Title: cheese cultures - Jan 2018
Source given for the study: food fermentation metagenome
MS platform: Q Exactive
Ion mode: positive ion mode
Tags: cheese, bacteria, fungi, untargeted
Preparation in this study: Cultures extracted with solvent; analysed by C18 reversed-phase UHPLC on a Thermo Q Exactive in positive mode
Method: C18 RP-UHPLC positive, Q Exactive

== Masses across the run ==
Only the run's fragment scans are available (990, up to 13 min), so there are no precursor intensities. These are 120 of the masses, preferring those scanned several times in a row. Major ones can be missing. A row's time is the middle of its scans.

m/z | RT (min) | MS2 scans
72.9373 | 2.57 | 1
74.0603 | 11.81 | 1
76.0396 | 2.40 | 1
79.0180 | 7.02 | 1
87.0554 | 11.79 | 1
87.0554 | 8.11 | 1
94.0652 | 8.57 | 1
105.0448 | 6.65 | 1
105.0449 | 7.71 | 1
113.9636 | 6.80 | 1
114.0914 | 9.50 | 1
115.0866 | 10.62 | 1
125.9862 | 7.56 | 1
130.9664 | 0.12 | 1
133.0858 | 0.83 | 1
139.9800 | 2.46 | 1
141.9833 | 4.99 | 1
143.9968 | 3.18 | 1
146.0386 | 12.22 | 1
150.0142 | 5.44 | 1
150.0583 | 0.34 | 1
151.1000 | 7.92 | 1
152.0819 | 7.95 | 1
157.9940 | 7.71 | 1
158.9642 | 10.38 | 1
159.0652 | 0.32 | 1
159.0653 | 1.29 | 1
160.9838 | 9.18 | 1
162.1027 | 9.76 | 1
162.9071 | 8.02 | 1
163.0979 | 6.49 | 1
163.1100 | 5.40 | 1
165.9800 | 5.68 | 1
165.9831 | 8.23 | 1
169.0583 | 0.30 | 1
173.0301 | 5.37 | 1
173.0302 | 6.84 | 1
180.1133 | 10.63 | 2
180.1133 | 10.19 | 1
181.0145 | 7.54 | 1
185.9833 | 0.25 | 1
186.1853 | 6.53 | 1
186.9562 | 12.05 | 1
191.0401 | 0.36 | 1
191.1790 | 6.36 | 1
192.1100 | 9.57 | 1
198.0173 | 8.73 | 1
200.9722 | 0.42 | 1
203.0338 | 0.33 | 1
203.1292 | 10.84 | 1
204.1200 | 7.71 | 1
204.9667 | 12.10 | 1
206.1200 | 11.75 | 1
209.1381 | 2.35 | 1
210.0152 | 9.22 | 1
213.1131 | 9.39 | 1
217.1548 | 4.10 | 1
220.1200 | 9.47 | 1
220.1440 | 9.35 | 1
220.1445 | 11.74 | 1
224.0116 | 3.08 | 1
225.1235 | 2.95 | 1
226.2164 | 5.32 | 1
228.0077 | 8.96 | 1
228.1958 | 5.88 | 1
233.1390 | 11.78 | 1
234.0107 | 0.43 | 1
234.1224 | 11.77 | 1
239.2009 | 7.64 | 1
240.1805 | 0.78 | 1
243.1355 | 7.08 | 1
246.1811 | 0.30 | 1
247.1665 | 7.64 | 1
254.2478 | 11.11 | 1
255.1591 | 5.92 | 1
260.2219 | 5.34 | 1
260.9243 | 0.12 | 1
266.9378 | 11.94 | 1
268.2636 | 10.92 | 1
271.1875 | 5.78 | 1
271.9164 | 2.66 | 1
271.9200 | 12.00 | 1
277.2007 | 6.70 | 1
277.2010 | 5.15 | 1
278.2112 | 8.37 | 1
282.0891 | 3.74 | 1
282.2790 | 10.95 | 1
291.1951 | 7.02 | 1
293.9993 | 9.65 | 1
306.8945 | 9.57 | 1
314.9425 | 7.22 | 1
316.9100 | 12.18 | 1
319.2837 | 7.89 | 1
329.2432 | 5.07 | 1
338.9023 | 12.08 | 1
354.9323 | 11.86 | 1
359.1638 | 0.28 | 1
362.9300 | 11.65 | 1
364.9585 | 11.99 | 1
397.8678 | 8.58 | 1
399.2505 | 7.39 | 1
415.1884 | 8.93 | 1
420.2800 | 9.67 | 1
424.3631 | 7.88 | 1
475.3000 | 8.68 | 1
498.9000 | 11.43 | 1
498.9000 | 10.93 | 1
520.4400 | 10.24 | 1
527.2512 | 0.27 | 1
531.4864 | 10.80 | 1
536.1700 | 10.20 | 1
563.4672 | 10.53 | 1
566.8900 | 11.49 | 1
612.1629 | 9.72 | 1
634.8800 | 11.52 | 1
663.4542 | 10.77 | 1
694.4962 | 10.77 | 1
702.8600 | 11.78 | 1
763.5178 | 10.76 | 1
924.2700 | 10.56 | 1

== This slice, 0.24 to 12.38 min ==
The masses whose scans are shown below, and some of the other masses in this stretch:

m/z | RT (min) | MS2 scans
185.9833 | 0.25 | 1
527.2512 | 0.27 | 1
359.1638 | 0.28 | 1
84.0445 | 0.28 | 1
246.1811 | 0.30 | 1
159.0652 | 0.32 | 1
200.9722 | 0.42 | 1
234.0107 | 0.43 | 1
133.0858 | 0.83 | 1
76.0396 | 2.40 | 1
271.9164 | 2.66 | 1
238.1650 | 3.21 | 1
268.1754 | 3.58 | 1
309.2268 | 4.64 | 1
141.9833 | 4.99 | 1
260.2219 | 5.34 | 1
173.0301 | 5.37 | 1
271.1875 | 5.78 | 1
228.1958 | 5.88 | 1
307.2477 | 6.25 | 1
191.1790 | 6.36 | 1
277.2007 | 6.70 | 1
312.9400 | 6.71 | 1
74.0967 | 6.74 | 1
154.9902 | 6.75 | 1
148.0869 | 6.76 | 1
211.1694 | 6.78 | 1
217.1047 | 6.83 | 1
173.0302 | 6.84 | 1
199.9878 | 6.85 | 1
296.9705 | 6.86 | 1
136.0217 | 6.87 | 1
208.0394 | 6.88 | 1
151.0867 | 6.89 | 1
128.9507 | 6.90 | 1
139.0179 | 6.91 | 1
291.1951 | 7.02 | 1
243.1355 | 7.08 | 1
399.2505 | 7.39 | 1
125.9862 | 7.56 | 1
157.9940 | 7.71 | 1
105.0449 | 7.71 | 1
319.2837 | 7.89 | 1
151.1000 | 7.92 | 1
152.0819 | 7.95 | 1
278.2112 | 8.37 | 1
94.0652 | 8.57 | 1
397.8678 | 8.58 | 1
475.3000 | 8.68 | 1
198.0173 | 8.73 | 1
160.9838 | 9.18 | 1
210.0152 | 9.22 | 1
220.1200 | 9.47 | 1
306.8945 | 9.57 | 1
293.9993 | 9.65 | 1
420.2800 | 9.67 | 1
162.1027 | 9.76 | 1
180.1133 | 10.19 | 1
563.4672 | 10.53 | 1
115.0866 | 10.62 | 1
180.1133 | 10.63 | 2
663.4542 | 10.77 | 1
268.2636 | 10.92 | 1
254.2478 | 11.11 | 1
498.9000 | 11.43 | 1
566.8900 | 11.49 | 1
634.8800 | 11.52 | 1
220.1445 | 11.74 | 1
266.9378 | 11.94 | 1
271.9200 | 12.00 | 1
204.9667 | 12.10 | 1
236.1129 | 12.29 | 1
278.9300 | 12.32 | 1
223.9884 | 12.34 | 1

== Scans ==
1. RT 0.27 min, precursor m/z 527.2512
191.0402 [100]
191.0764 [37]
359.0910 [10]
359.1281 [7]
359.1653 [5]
Level 4: C33H35FN2OS | [M+H]+.
Annotated peaks: 359.1281 = C24H20FS+; 359.0910 = C23H16FOS+; 191.0402 = C10H9NOS+•

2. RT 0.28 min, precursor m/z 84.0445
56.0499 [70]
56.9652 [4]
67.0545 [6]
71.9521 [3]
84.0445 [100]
The ion is C4H6NO+. May be an in-source fragment. Estimated probability 0.99.
Annotated peaks: 84.0445 = C4H6NO+ precursor; 56.0499 = C3H6N+ loss of CO

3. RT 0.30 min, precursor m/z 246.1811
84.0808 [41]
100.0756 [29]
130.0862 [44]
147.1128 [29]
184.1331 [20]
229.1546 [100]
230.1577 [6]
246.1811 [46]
Likely formula C11H23N3O3 ([M+H]+, ion C11H24N3O3+). Estimated probability 0.98.
Annotated peaks: 246.1811 = C11H24N3O3+ precursor; 229.1546 = C11H21N2O3+ loss of NH3; 184.1331 = C10H18NO2+ loss of CH6N2O; 147.1128 = C6H15N2O2+ loss of C5H9NO; 130.0862 = C6H12NO2+; 100.0756 = C5H10NO+; 84.0808 = C5H10N+
Structure candidates for C11H23N3O3 [M+H]+, most likely first: 2-amino-6-(5-aminopentanoylamino)hexanoic acid, NCCCCC(=O)NCCCCC(N)C(=O)O, p=0.44; not listed, p=0.56

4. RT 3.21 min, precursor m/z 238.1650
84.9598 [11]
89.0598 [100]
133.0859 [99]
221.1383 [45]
The ion is C10H24NO5+. Estimated probability 1.00.
Annotated peaks: 221.1383 = C10H21O5+ loss of NH3; 133.0859 = C6H13O3+; 89.0598 = C4H9O2+

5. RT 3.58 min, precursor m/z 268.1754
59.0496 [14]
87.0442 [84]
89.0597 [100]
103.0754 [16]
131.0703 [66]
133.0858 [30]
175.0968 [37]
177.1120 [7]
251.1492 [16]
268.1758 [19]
The ion is C11H26NO6+. Estimated probability 0.98.
Annotated peaks: 268.1758 = C11H26NO6+ precursor; 251.1492 = C11H23O6+ loss of NH3; 177.1120 = C8H17O4+ loss of C3H9NO2; 175.0968 = C8H15O4+; 133.0858 = C6H13O3+; 131.0703 = C6H11O3+; 103.0754 = C5H11O2+; 89.0597 = C4H9O2+; 87.0442 = C4H7O2+; 59.0496 = C3H7O+

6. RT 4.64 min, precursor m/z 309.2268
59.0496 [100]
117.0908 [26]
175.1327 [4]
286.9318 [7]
Likely formula C15H32O6 ([M+H]+, ion C15H33O6+). Estimated probability 0.98.
Annotated peaks: 175.1327 = C9H19O3+; 117.0908 = C6H13O2+; 59.0496 = C3H7O+
Structure candidates for C15H32O6 [M+H]+, most likely first: PPG (5), CC(O)COC(C)COC(C)COC(C)COC(C)CO, p=0.28; CC(O)COCC(C)OC(C)COCC(C)OC(C)CO, p=0.08; CC(O)COC(C)COCC(C)OCC(C)OCC(C)O, p=0.04; OCCCOCCCOCCCOCCCOCCCO, p=0.03; not listed, p=0.57

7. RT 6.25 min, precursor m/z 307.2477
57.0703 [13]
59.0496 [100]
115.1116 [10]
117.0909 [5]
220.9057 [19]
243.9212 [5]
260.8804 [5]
Likely formula C16H34O5 ([M+H]+, ion C16H35O5+). Estimated probability 0.97.
Annotated peaks: 117.0909 = C6H13O2+; 115.1116 = C7H15O+; 59.0496 = C3H7O+; 57.0703 = C4H9+

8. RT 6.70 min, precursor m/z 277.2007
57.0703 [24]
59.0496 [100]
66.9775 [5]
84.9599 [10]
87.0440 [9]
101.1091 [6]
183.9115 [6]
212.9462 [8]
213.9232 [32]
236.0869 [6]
Best ion formula, uncertain: C14H29O5+. Estimated probability 0.66.
Annotated peaks: 87.0440 = C4H7O2+; 59.0496 = C3H7O+; 57.0703 = C4H9+

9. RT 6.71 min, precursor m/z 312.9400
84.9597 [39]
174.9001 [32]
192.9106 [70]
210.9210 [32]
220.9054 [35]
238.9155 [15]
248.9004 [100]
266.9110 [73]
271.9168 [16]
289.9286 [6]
Reads as inorganic or metal-containing ion. Estimated probability 0.80.

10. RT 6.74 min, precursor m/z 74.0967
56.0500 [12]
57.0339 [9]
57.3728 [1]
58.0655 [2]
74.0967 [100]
Likely formula C4H11N ([M+H]+, ion C4H12N+).

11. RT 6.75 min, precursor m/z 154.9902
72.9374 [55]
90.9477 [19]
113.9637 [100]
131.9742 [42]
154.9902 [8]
Reads as inorganic or metal-containing ion. Estimated probability 0.80.

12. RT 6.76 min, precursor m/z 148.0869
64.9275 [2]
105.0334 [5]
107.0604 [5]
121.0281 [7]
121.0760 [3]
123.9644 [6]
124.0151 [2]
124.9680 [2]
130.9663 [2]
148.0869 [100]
The ion is C8H10N3+. This scan alone may not settle the call.

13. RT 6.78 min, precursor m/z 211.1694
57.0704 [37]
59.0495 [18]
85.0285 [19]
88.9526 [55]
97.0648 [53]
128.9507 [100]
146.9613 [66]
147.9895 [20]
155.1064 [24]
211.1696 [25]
Likely formula C13H22O2 ([M+H]+, ion C13H23O2+). Some main peaks are unassigned, so the spectrum may be mixed.

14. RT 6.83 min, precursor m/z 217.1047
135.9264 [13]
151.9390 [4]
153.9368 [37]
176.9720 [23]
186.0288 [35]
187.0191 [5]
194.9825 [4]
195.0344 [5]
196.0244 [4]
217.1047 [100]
Reads as inorganic or metal-containing ion. This scan alone may not settle the call. Estimated probability 0.78.

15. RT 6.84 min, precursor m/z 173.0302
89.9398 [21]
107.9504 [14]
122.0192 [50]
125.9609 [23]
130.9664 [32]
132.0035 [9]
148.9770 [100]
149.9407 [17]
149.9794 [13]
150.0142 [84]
Reads as inorganic or metal-containing ion. Estimated probability 0.80.

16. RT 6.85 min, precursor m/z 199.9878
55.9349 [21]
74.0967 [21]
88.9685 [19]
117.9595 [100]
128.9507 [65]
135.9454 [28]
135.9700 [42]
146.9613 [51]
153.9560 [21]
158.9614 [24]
Reads as inorganic or metal-containing ion. Estimated probability 0.80.

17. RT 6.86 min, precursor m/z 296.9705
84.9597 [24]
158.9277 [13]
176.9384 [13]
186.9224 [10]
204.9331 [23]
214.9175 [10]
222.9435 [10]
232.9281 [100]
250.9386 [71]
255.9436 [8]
Reads as inorganic or metal-containing ion. Estimated probability 0.80.

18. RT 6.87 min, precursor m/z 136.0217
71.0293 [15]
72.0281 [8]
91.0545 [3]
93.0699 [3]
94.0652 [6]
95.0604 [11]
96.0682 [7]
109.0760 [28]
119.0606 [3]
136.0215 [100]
Formula: undetermined. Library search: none.

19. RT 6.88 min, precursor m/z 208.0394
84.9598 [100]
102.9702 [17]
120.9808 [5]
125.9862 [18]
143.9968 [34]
Probably not a sample metabolite as such: calcium adduct ion, CaC7H10N3O2+. Estimated probability 0.80.

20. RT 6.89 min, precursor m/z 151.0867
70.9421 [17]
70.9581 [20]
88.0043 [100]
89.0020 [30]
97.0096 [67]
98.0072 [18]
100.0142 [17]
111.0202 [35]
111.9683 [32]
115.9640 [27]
Best ion formula, uncertain: C8H11N2O+. The call may need more than this one scan. Some main peaks are unassigned, so the spectrum may be mixed.

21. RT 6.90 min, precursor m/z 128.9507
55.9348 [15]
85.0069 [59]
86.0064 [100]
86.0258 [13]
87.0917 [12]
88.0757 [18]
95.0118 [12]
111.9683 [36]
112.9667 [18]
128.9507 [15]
Best ion formula, uncertain: C2H3Cl2O2+. The call may need more than this one scan. Some main peaks are unassigned, so the spectrum may be mixed.

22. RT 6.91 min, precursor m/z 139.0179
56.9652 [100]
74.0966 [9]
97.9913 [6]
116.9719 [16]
Reads as inorganic or metal-containing ion. Estimated probability 0.80.

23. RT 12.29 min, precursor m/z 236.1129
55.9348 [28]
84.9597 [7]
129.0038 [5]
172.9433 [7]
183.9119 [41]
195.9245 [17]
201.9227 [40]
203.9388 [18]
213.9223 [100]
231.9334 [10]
Reads as inorganic or metal-containing ion. Estimated probability 0.80.

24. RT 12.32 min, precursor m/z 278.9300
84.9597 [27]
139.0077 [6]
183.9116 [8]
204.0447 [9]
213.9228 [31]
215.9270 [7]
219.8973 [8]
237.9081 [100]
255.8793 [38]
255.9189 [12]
Reads as inorganic or metal-containing ion. Estimated probability 0.80.

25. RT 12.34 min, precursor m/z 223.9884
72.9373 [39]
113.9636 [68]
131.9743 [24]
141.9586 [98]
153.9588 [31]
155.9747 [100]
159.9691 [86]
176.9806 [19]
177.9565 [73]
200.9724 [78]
Reads as inorganic or metal-containing ion. Estimated probability 0.80.

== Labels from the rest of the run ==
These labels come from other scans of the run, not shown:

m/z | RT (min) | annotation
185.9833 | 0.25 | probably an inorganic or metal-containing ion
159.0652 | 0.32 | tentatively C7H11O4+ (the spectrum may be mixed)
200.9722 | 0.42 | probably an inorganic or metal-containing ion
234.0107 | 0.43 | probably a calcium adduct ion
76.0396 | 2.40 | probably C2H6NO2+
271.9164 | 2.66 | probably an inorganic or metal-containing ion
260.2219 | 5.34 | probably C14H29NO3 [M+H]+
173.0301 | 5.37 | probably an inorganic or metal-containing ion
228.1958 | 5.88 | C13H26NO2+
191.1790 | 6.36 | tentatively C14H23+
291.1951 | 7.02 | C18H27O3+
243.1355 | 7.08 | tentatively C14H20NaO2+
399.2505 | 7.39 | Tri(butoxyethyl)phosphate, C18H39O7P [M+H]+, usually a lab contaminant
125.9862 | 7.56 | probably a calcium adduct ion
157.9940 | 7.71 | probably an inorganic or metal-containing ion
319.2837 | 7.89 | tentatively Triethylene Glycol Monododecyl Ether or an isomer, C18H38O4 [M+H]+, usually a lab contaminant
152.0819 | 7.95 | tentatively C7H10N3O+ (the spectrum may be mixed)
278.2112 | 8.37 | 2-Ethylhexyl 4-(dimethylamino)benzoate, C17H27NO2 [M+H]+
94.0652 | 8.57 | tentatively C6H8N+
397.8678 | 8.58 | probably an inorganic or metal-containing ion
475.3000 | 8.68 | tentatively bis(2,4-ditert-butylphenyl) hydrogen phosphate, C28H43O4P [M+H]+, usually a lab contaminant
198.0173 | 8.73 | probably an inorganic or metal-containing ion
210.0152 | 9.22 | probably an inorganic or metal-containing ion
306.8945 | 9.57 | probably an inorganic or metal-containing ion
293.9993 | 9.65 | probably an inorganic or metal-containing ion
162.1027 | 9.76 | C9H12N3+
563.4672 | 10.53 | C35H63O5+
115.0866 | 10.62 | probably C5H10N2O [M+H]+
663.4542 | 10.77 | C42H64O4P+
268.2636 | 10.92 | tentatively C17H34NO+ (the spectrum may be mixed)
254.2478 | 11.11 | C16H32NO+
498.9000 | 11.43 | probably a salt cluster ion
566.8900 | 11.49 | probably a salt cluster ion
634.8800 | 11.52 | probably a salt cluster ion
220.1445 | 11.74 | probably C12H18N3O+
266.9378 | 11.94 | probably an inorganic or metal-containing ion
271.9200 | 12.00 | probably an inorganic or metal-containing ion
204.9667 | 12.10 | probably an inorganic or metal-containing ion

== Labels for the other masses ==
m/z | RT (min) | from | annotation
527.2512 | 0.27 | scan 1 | probably C33H35FN2OS [M+H]+
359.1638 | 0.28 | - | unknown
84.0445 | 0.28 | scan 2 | C4H6NO+
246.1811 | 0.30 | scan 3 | probably C11H23N3O3 [M+H]+
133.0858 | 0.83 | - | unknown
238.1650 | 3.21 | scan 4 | C10H24NO5+
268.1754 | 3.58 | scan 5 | C11H26NO6+
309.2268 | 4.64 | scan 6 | probably C15H32O6 [M+H]+
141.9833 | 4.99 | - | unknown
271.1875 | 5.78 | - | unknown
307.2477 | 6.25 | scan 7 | probably C16H34O5 [M+H]+
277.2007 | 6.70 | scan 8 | tentatively C14H29O5+
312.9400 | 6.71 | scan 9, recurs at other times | probably an inorganic or metal-containing ion (perhaps background, or a peak's tail)
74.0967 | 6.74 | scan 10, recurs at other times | probably C4H11N [M+H]+ (perhaps background, or a peak's tail)
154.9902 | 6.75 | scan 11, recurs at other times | probably an inorganic or metal-containing ion (perhaps background, or a peak's tail)
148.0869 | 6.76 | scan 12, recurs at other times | probably C8H10N3+ (perhaps background, or a peak's tail)
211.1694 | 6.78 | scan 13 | probably C13H22O2 [M+H]+ (the spectrum may be mixed)
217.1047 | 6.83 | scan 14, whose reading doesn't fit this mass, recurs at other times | unknown (perhaps background, or a peak's tail)
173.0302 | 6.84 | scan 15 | probably an inorganic or metal-containing ion
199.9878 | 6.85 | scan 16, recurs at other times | probably an inorganic or metal-containing ion (perhaps background, or a peak's tail)
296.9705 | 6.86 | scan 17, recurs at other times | probably an inorganic or metal-containing ion (perhaps background, or a peak's tail)
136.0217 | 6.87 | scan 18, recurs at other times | unknown (perhaps background, or a peak's tail)
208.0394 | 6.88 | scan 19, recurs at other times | probably a calcium adduct ion (perhaps background, or a peak's tail)
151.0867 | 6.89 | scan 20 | tentatively C8H11N2O+ (the spectrum may be mixed)
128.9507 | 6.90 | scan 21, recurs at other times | tentatively C2H3Cl2O2+ (the spectrum may be mixed) (perhaps background, or a peak's tail)
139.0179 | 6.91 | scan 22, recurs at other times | probably an inorganic or metal-containing ion (perhaps background, or a peak's tail)
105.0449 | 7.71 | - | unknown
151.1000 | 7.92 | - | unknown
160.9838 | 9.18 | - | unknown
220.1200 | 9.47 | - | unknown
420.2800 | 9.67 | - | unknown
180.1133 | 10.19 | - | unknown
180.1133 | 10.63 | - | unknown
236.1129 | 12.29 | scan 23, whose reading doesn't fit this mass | unknown
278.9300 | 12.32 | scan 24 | probably an inorganic or metal-containing ion
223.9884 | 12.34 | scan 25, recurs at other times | probably an inorganic or metal-containing ion (perhaps background, or a peak's tail)